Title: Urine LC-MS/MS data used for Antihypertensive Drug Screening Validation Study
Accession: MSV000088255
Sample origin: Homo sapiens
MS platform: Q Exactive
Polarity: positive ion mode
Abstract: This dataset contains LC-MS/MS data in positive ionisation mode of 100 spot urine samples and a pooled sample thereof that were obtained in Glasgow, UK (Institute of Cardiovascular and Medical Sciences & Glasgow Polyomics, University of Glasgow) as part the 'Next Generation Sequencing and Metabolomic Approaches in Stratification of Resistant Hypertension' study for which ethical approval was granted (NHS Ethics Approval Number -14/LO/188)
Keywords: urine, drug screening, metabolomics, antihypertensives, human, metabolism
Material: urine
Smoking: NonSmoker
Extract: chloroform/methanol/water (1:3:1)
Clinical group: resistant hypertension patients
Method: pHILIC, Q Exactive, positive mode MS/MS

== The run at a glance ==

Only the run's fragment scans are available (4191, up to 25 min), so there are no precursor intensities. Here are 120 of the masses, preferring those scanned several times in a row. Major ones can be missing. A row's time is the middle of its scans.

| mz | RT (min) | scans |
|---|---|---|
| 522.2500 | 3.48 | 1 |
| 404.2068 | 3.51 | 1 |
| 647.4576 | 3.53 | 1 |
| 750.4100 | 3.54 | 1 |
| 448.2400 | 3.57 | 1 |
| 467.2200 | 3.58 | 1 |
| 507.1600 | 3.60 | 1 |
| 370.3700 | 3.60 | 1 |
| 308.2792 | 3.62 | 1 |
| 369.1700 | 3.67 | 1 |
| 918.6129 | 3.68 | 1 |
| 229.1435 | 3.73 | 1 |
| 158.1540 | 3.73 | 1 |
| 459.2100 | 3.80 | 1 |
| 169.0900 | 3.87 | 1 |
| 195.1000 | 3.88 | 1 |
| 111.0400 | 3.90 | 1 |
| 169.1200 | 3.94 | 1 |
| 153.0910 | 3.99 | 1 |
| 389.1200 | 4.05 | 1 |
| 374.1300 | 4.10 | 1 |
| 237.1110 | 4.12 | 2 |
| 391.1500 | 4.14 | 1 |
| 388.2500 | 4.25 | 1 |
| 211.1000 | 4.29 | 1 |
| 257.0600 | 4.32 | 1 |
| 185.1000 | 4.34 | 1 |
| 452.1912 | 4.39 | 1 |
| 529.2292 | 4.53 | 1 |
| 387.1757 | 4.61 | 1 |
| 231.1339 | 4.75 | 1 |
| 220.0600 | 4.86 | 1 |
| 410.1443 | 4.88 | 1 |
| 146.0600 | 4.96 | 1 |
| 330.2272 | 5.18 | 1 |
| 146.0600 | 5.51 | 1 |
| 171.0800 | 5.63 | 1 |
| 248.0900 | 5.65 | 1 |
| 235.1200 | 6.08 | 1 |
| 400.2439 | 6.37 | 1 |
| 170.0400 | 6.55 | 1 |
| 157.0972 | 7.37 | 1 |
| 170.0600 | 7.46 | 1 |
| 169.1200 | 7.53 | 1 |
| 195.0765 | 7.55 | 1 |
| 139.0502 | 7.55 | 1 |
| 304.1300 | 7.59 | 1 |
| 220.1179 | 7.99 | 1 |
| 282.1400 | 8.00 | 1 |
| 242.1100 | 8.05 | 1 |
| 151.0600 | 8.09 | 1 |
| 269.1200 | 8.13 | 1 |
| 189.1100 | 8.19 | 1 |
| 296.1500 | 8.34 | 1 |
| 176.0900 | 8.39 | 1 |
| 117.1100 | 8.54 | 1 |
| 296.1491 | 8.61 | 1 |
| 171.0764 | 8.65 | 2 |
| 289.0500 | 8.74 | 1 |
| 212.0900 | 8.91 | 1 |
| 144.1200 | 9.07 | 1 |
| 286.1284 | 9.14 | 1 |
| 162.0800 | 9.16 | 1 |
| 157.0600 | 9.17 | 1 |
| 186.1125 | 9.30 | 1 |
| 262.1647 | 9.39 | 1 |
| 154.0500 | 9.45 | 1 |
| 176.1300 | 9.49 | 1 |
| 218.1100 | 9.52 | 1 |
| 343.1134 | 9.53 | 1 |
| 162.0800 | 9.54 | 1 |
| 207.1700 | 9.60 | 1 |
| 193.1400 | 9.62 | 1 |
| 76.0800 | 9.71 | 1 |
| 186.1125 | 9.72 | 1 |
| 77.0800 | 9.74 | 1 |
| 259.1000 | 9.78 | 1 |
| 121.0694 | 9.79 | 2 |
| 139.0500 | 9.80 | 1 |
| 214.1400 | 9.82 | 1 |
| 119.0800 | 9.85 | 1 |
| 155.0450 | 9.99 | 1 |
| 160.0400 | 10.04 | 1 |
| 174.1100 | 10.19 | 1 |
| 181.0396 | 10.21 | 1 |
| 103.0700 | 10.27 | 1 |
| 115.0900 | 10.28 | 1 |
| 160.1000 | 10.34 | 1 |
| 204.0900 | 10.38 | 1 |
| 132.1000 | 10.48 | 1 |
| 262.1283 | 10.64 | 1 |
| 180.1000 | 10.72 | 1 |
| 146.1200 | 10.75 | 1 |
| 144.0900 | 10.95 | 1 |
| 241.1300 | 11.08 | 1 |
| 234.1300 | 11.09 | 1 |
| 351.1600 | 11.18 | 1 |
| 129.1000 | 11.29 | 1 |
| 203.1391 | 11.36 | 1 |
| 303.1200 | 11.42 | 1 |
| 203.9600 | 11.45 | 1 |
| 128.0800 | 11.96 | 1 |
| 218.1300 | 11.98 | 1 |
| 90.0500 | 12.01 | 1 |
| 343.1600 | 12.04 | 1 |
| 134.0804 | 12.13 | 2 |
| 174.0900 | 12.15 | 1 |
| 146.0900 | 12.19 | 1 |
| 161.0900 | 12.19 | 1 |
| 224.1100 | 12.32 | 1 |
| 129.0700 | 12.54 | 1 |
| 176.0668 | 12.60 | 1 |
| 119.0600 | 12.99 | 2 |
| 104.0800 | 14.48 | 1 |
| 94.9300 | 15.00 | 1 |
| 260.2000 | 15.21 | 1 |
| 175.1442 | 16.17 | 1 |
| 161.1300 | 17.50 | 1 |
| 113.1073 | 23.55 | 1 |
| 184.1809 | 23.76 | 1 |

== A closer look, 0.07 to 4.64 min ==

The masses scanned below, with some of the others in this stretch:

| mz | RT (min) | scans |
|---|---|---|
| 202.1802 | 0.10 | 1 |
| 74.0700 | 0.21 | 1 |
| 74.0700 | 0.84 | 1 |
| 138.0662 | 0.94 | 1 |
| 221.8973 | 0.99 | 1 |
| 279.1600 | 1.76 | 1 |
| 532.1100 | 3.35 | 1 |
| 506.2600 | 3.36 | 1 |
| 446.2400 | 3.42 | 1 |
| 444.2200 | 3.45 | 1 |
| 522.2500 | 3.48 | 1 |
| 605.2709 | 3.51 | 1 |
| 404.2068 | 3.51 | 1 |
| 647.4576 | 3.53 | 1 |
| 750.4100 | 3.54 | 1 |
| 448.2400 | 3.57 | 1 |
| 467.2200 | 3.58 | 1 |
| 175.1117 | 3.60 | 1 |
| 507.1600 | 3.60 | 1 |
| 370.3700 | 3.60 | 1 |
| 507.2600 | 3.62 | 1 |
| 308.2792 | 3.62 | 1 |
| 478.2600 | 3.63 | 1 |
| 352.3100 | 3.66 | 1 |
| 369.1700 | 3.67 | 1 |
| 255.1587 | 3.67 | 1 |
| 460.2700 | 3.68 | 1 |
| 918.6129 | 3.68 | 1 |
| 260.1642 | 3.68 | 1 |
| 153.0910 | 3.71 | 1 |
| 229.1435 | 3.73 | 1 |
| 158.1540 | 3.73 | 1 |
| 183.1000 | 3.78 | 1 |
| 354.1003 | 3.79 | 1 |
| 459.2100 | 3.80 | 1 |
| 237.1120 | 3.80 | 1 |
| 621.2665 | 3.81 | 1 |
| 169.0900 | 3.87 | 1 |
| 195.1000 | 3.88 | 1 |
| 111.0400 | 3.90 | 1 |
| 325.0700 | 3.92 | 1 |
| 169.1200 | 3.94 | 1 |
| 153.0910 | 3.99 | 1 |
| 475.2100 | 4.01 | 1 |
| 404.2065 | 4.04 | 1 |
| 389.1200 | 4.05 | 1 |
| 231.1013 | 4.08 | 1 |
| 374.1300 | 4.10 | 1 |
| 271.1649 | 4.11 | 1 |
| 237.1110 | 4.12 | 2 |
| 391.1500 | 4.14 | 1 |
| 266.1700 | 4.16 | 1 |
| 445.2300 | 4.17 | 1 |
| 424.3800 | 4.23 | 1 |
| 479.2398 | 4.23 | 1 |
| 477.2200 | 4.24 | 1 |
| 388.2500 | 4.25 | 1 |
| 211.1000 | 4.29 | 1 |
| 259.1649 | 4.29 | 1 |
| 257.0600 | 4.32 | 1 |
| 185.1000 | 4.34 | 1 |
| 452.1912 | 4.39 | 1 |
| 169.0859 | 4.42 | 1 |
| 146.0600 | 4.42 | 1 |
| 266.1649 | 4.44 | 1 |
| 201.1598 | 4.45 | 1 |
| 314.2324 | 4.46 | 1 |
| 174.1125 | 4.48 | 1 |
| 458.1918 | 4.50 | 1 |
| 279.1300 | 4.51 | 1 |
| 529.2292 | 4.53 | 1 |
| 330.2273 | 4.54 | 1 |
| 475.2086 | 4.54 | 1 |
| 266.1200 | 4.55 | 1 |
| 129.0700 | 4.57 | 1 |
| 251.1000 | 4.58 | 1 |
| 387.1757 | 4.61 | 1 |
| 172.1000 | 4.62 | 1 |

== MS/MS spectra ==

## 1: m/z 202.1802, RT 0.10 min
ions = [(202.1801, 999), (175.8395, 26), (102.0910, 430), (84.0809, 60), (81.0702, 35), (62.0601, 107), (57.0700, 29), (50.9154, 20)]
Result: Putatively 4-Hydroxy-1-(2-hydroxyethyl)-2,2,6,6-tetramethylpiperidine (C11H23NO2, [M+H]+): CC1(C)CC(O)CC(C)(C)N1CCO A positional isomer or stereoisomer could give the same spectrum.
Fragment ions:
- 202.1801 C11H24NO2+ precursor
- 102.0910 C5H12NO+ loss of C6H12O
- 84.0809 C5H10N+ tetrahydropyridinium (piperidine type)
- 81.0702 C6H9+
- 62.0601 C2H8NO+ loss of C9H16O
- 57.0700 C4H9+ loss of C7H15NO2

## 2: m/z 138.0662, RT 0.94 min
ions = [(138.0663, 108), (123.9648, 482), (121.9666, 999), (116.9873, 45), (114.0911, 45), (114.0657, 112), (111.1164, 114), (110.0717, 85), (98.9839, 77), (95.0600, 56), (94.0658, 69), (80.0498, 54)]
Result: Low-mass fragments fit 95.0600 C5H7N2+, 94.0658 C6H8N+, 80.0498 C5H6N+.

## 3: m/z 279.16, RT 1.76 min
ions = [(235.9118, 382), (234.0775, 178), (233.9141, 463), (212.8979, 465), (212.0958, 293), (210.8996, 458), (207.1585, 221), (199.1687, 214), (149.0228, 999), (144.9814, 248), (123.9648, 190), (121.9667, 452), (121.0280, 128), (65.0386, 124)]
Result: Low-mass fragments fit 65.0386 C5H5+.

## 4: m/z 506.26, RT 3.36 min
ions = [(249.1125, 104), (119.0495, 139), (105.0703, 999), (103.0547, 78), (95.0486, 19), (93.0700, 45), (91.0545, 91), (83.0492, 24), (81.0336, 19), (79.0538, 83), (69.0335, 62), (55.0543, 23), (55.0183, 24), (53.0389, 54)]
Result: Low-mass fragments fit 105.0703 C8H9+, 103.0547 C8H7+, 91.0545 C7H7+, 79.0538 C6H7+, 69.0335 C4H5O+, 53.0389 C4H5+.

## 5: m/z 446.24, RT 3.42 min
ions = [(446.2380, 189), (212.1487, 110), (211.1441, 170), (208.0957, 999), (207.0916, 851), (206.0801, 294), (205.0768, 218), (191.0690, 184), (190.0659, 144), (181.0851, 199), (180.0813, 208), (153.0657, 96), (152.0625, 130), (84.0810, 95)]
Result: Low-mass fragments fit 153.0657 C7H9N2O2+, 84.0810 C5H10N+.

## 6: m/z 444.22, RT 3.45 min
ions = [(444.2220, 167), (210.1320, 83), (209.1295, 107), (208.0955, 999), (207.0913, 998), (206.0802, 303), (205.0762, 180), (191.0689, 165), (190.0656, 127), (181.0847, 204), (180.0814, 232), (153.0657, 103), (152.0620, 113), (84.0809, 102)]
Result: Low-mass fragments fit 153.0657 C7H9N2O2+, 84.0809 C5H10N+.

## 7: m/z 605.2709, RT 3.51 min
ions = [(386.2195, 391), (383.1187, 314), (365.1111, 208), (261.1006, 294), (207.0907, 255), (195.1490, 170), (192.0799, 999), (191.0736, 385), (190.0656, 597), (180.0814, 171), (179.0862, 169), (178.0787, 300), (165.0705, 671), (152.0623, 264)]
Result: Low-mass fragments fit 165.0705 C13H9+.

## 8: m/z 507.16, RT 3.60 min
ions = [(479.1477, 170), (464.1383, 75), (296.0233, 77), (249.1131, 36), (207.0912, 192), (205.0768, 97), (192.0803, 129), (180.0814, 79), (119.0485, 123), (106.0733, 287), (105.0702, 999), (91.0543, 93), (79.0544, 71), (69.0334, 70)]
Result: Low-mass fragments fit 105.0702 C8H9+, 91.0543 C7H7+, 79.0544 C6H7+, 69.0334 C4H5O+.

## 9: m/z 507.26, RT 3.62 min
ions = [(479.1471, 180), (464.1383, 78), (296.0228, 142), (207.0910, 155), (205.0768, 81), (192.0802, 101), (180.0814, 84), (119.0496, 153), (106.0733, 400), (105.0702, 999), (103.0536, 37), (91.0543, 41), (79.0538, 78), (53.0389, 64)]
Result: Low-mass fragments fit 105.0702 C8H9+, 79.0538 C6H7+, 53.0389 C4H5+.

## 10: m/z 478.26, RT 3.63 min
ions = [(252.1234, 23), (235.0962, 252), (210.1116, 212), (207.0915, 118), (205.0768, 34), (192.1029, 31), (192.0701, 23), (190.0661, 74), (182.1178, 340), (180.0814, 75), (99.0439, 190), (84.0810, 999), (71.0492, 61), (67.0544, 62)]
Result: Low-mass fragments fit 99.0439 C5H7O2+, 84.0810 C5H10N+, 71.0492 C4H7O+, 67.0544 C5H7+. Commonly read as 84.0810 (lysine or pipecolate immonium), though other structures fit.

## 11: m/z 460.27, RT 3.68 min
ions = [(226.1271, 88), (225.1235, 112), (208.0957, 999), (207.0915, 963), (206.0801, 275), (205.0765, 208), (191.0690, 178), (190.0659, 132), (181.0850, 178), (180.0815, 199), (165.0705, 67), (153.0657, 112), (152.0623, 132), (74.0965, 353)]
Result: Low-mass fragments fit 165.0705 C13H9+, 153.0657 C7H9N2O2+, 74.0965 C4H12N+.

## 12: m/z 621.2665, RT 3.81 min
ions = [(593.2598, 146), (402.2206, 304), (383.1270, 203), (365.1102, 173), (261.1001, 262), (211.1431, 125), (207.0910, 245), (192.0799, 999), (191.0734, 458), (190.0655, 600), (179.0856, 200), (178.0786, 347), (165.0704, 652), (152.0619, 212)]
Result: Low-mass fragments fit 165.0704 C13H9+.

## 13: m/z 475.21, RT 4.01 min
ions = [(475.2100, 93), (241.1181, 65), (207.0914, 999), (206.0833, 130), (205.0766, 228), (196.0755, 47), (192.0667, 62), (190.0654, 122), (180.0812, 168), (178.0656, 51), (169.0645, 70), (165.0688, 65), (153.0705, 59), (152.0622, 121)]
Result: Low-mass fragments fit 153.0705 C12H9+.

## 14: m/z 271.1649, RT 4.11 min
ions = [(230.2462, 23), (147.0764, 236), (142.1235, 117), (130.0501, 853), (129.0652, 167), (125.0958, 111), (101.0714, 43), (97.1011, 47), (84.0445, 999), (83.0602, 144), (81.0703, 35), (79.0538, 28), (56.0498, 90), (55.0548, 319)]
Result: [M+H]+ of FA 8:1 amide of glutamine, C13H22N2O4; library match, given at the level the spectrum supports. The chain is known only by its carbons and double bonds. Class: N-acyl amide.
Fragment ions:
- 147.0764 C5H11N2O3+ loss of C8H12O
- 142.1235 C8H16NO+ loss of C5H7NO3
- 130.0501 C5H8NO3+ loss of C8H15NO
- 129.0652 C5H9N2O2+ loss of C8H14O2
- 125.0958 C8H13O+ loss of C5H10N2O3
- 101.0714 C4H9N2O+ loss of C9H14O3
- 97.1011 C7H13+ loss of C6H10N2O4
- 84.0445 C4H6NO+ loss of C9H17NO3
- 83.0602 C4H7N2+ loss of C9H16O4
- 81.0703 C6H9+ loss of C7H14N2O4
- 79.0538 C6H7+ loss of C7H16N2O4
- 56.0498 C3H6N+
- 55.0548 C4H7+

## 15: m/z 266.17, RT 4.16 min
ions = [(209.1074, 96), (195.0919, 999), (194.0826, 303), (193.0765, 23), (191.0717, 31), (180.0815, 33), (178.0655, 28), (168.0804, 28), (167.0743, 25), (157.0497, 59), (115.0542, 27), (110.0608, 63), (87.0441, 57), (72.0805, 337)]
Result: Low-mass fragments fit 87.0441 C4H7O2+, 72.0805 C4H10N+.

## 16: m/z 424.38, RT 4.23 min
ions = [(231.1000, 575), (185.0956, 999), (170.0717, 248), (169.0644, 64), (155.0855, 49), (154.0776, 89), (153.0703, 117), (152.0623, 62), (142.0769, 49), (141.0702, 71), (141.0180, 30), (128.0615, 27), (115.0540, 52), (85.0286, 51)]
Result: Low-mass fragments fit 170.0717 C10H8N3+, 153.0703 C12H9+, 141.0702 C11H9+, 115.0540 C9H7+, 85.0286 C4H5O2+.

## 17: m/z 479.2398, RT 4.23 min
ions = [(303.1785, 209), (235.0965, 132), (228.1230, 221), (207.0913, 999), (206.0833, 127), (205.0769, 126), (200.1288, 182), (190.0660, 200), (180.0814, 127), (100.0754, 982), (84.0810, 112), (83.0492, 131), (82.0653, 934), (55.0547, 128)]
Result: Low-mass fragments fit 100.0754 C5H10NO+, 84.0810 C5H10N+, 83.0492 C5H7O+, 82.0653 C5H8N+, 55.0547 C4H7+.

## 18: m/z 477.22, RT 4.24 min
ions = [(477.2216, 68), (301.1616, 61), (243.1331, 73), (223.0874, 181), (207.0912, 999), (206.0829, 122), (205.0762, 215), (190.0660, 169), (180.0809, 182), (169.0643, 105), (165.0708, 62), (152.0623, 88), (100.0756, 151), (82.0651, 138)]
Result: Low-mass fragments fit 100.0756 C5H10NO+, 82.0651 C5H8N+.

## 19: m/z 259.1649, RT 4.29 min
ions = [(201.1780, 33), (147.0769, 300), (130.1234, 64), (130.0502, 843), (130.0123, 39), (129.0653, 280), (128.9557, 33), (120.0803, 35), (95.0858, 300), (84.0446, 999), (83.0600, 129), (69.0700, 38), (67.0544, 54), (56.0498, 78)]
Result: C12H22N2O4, seen as [M+H]+. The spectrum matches Gln-C7:0, CCCCCCC(=O)NC(CCC(N)=O)C(=O)O (MSI level 2).
Fragment ions:
- 147.0769 C5H11N2O3+ from *NC(CCC(N)=O)C(=O)O
- 130.1234 C7H16NO+ from *NC(=O)CCCCCC
- 130.0502 C5H8NO3+ from *C(CCC(N)=O)C(=O)O
- 129.0653 C5H9N2O2+ loss of C7H14O2
- 95.0858 C7H11+ loss of C5H12N2O4
- 84.0446 C4H6NO+ loss of C8H17NO3
- 83.0600 C4H7N2+ loss of C8H16O4
- 69.0700 C5H9+ loss of C7H14N2O4
- 67.0544 C5H7+ loss of C7H16N2O4

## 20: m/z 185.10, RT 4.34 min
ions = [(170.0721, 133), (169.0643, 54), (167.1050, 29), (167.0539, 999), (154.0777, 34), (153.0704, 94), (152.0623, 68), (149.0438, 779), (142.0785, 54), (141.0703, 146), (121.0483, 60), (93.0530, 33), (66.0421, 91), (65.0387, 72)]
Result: Low-mass fragments fit 65.0387 C5H5+.

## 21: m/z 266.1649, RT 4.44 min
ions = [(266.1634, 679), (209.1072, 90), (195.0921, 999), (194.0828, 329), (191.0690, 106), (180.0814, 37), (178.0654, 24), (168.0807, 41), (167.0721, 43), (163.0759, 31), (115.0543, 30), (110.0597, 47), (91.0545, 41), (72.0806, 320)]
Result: Putatively Mirtazapine (C17H19N3, [M+H]+): CN1CCN2c3ncccc3Cc3ccccc3C2C1. Compound class: Organoheterocyclic compounds / Piperazinoazepines.
Fragment ions:
- 266.1634 C17H20N3+ precursor
- 209.1072 C14H13N2+ loss of C3H7N
- 195.0921 C13H11N2+ loss of C4H9N
- 180.0814 C13H10N+ loss of C4H10N2
- 178.0654 C13H8N+ loss of C4H12N2
- 168.0807 C12H10N+ loss of C5H10N2
- 115.0543 C9H7+ loss of C8H13N3
- 91.0545 C7H7+ benzyl/tropylium
- 72.0806 C4H10N+ loss of C13H10N2

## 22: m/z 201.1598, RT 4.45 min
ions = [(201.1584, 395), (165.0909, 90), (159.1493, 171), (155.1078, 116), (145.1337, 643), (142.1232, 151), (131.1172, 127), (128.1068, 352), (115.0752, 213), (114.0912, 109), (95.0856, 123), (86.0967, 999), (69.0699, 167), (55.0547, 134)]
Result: C10H20N2O2, [M+H]+: CCC(=O)NCCCCCNC(C)=O or an isomer (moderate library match).
Fragment ions:
- 201.1584 C10H21N2O2+ precursor
- 159.1493 C8H19N2O+ loss of C2H2O
- 145.1337 C7H17N2O+ loss of C3H4O
- 142.1232 C8H16NO+ loss of C2H5NO
- 131.1172 C6H15N2O+ loss of C4H6O
- 128.1068 C7H14NO+ loss of C3H7NO
- 114.0912 C6H12NO+ loss of C4H9NO
- 86.0967 C5H12N+ loss of C5H9NO2
- 69.0699 C5H9+ loss of C5H12N2O2

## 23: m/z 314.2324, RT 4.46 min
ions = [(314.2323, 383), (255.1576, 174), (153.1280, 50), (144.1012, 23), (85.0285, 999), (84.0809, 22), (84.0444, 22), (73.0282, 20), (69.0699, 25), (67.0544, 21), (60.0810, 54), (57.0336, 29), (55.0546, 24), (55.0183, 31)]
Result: Level 3: CAR 10:1 | C17H31NO4 | [M+H]+.
Fragment ions:
- 314.2323 C17H32NO4+ precursor
- 153.1280 C10H17O+ loss of C7H15NO3
- 85.0285 C4H5O2+
- 60.0810 C3H10N+

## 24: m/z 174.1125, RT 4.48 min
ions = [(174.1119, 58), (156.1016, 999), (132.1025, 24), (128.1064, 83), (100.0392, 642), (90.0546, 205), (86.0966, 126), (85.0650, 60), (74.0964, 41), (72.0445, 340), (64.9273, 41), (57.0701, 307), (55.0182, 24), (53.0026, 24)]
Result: Level 3: C8H15NO3 | [M+H]+ | CCCCC(=O)NCCC(=O)O or isomer.
Fragment ions:
- 174.1119 C8H16NO3+ precursor
- 156.1016 C8H14NO2+ loss of H2O
- 132.1025 C6H14NO2+ loss of C2H2O
- 128.1064 C7H14NO+ loss of CH2O2
- 90.0546 C3H8NO2+ loss of C5H8O
- 85.0650 C5H9O+ loss of C3H7NO2
- 72.0445 C3H6NO+ loss of C5H10O2
- 57.0701 C4H9+ loss of C4H7NO3
- 55.0182 C3H3O+ loss of C5H13NO2

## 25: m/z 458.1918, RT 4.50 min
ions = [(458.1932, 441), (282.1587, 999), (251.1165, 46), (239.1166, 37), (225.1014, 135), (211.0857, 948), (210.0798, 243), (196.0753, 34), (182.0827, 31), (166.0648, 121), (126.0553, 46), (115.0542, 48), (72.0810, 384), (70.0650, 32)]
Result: Low-mass fragments fit 72.0810 C4H10N+.

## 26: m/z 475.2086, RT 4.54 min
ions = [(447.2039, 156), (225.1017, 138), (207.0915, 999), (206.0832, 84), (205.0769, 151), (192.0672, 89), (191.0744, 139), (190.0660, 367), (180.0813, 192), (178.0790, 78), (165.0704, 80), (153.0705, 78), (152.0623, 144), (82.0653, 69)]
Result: Low-mass fragments fit 165.0704 C13H9+, 153.0705 C12H9+, 82.0653 C5H8N+.

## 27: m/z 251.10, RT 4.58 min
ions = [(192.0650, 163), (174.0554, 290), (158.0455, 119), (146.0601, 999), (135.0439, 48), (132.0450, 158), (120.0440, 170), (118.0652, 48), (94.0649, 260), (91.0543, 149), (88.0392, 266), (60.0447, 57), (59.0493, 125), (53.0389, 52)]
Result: Low-mass fragments fit 94.0649 C6H8N+, 91.0543 C7H7+, 88.0392 C3H6NO2+, 60.0447 C2H6NO+, 59.0493 C3H7O+, 53.0389 C4H5+.

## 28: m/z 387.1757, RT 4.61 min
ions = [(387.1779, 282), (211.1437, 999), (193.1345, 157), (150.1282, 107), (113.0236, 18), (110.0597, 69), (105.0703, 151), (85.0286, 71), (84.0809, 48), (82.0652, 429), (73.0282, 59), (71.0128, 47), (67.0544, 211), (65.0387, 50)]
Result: Low-mass fragments fit 150.1282 C10H16N+, 110.0597 C6H8NO+, 105.0703 C8H9+, 85.0286 C4H5O2+, 82.0652 C5H8N+, 73.0282 C3H5O2+, 67.0544 C5H7+, 65.0387 C5H5+.

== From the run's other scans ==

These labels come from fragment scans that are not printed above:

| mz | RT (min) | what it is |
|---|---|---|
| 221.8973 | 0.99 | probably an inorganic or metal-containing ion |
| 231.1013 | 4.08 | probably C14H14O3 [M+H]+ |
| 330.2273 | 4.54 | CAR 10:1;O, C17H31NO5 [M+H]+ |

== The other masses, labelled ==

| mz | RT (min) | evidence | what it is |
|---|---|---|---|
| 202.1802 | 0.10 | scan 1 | putatively 4-Hydroxy-1-(2-hydroxyethyl)-2,2,6,6-tetramethylpiperidine, C11H23NO2 [M+H]+, usually a lab contaminant |
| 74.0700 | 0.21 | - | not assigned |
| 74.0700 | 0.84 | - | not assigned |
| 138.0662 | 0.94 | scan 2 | not assigned |
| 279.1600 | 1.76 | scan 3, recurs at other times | not assigned (perhaps background, or a peak's tail) |
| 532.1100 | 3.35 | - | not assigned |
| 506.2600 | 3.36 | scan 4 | not assigned |
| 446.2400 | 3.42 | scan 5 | not assigned |
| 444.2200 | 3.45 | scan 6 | not assigned |
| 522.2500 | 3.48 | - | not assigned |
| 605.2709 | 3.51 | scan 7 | not assigned |
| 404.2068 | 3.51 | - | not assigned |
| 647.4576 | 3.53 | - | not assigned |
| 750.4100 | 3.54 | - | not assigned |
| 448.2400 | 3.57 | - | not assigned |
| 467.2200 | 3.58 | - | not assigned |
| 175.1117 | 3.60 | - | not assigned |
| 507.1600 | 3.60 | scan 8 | not assigned |
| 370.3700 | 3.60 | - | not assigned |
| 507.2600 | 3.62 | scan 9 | not assigned |
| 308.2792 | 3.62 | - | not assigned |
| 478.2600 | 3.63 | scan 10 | not assigned |
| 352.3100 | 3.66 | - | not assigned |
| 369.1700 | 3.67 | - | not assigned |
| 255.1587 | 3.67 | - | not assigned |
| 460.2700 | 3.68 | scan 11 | not assigned |
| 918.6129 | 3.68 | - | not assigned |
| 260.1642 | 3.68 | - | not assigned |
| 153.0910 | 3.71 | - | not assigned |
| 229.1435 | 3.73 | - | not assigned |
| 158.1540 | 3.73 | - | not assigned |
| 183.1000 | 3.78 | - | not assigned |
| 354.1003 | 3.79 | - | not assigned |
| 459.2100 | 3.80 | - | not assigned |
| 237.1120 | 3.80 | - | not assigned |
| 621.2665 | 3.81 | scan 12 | not assigned |
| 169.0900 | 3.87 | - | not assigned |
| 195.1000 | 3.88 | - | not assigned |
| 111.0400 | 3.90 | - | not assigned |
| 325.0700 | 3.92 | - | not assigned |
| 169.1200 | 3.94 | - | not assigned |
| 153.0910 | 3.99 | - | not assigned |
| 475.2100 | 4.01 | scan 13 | not assigned |
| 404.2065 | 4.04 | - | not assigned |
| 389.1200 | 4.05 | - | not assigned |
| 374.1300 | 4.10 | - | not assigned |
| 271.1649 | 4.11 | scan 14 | putatively FA 8:1 amide of glutamine, C13H22N2O4 [M+H]+ |
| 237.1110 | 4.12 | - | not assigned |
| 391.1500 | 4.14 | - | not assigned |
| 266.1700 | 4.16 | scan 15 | not assigned |
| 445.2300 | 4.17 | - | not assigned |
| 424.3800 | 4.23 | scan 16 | not assigned |
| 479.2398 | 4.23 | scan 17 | not assigned |
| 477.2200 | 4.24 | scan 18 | not assigned |
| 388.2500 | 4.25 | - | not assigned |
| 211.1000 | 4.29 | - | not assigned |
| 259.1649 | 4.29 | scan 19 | putatively Gln-C7:0, C12H22N2O4 [M+H]+ |
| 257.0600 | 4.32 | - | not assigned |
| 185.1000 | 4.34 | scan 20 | not assigned |
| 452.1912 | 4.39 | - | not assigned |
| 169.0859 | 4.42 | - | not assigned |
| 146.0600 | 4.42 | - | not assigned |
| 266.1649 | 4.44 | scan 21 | putatively Mirtazapine, C17H19N3 [M+H]+ |
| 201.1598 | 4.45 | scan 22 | tentatively CCC(=O)NCCCCCNC(C)=O or an isomer, C10H20N2O2 [M+H]+ |
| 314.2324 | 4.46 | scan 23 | CAR 10:1, C17H31NO4 [M+H]+ |
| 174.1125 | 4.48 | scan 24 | tentatively CCCCC(=O)NCCC(=O)O or an isomer, C8H15NO3 [M+H]+ |
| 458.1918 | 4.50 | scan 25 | not assigned |
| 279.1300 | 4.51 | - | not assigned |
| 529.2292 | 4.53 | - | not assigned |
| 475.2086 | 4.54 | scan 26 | not assigned |
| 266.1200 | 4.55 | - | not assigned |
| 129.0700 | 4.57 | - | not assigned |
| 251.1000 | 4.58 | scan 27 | not assigned |
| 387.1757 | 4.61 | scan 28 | not assigned |
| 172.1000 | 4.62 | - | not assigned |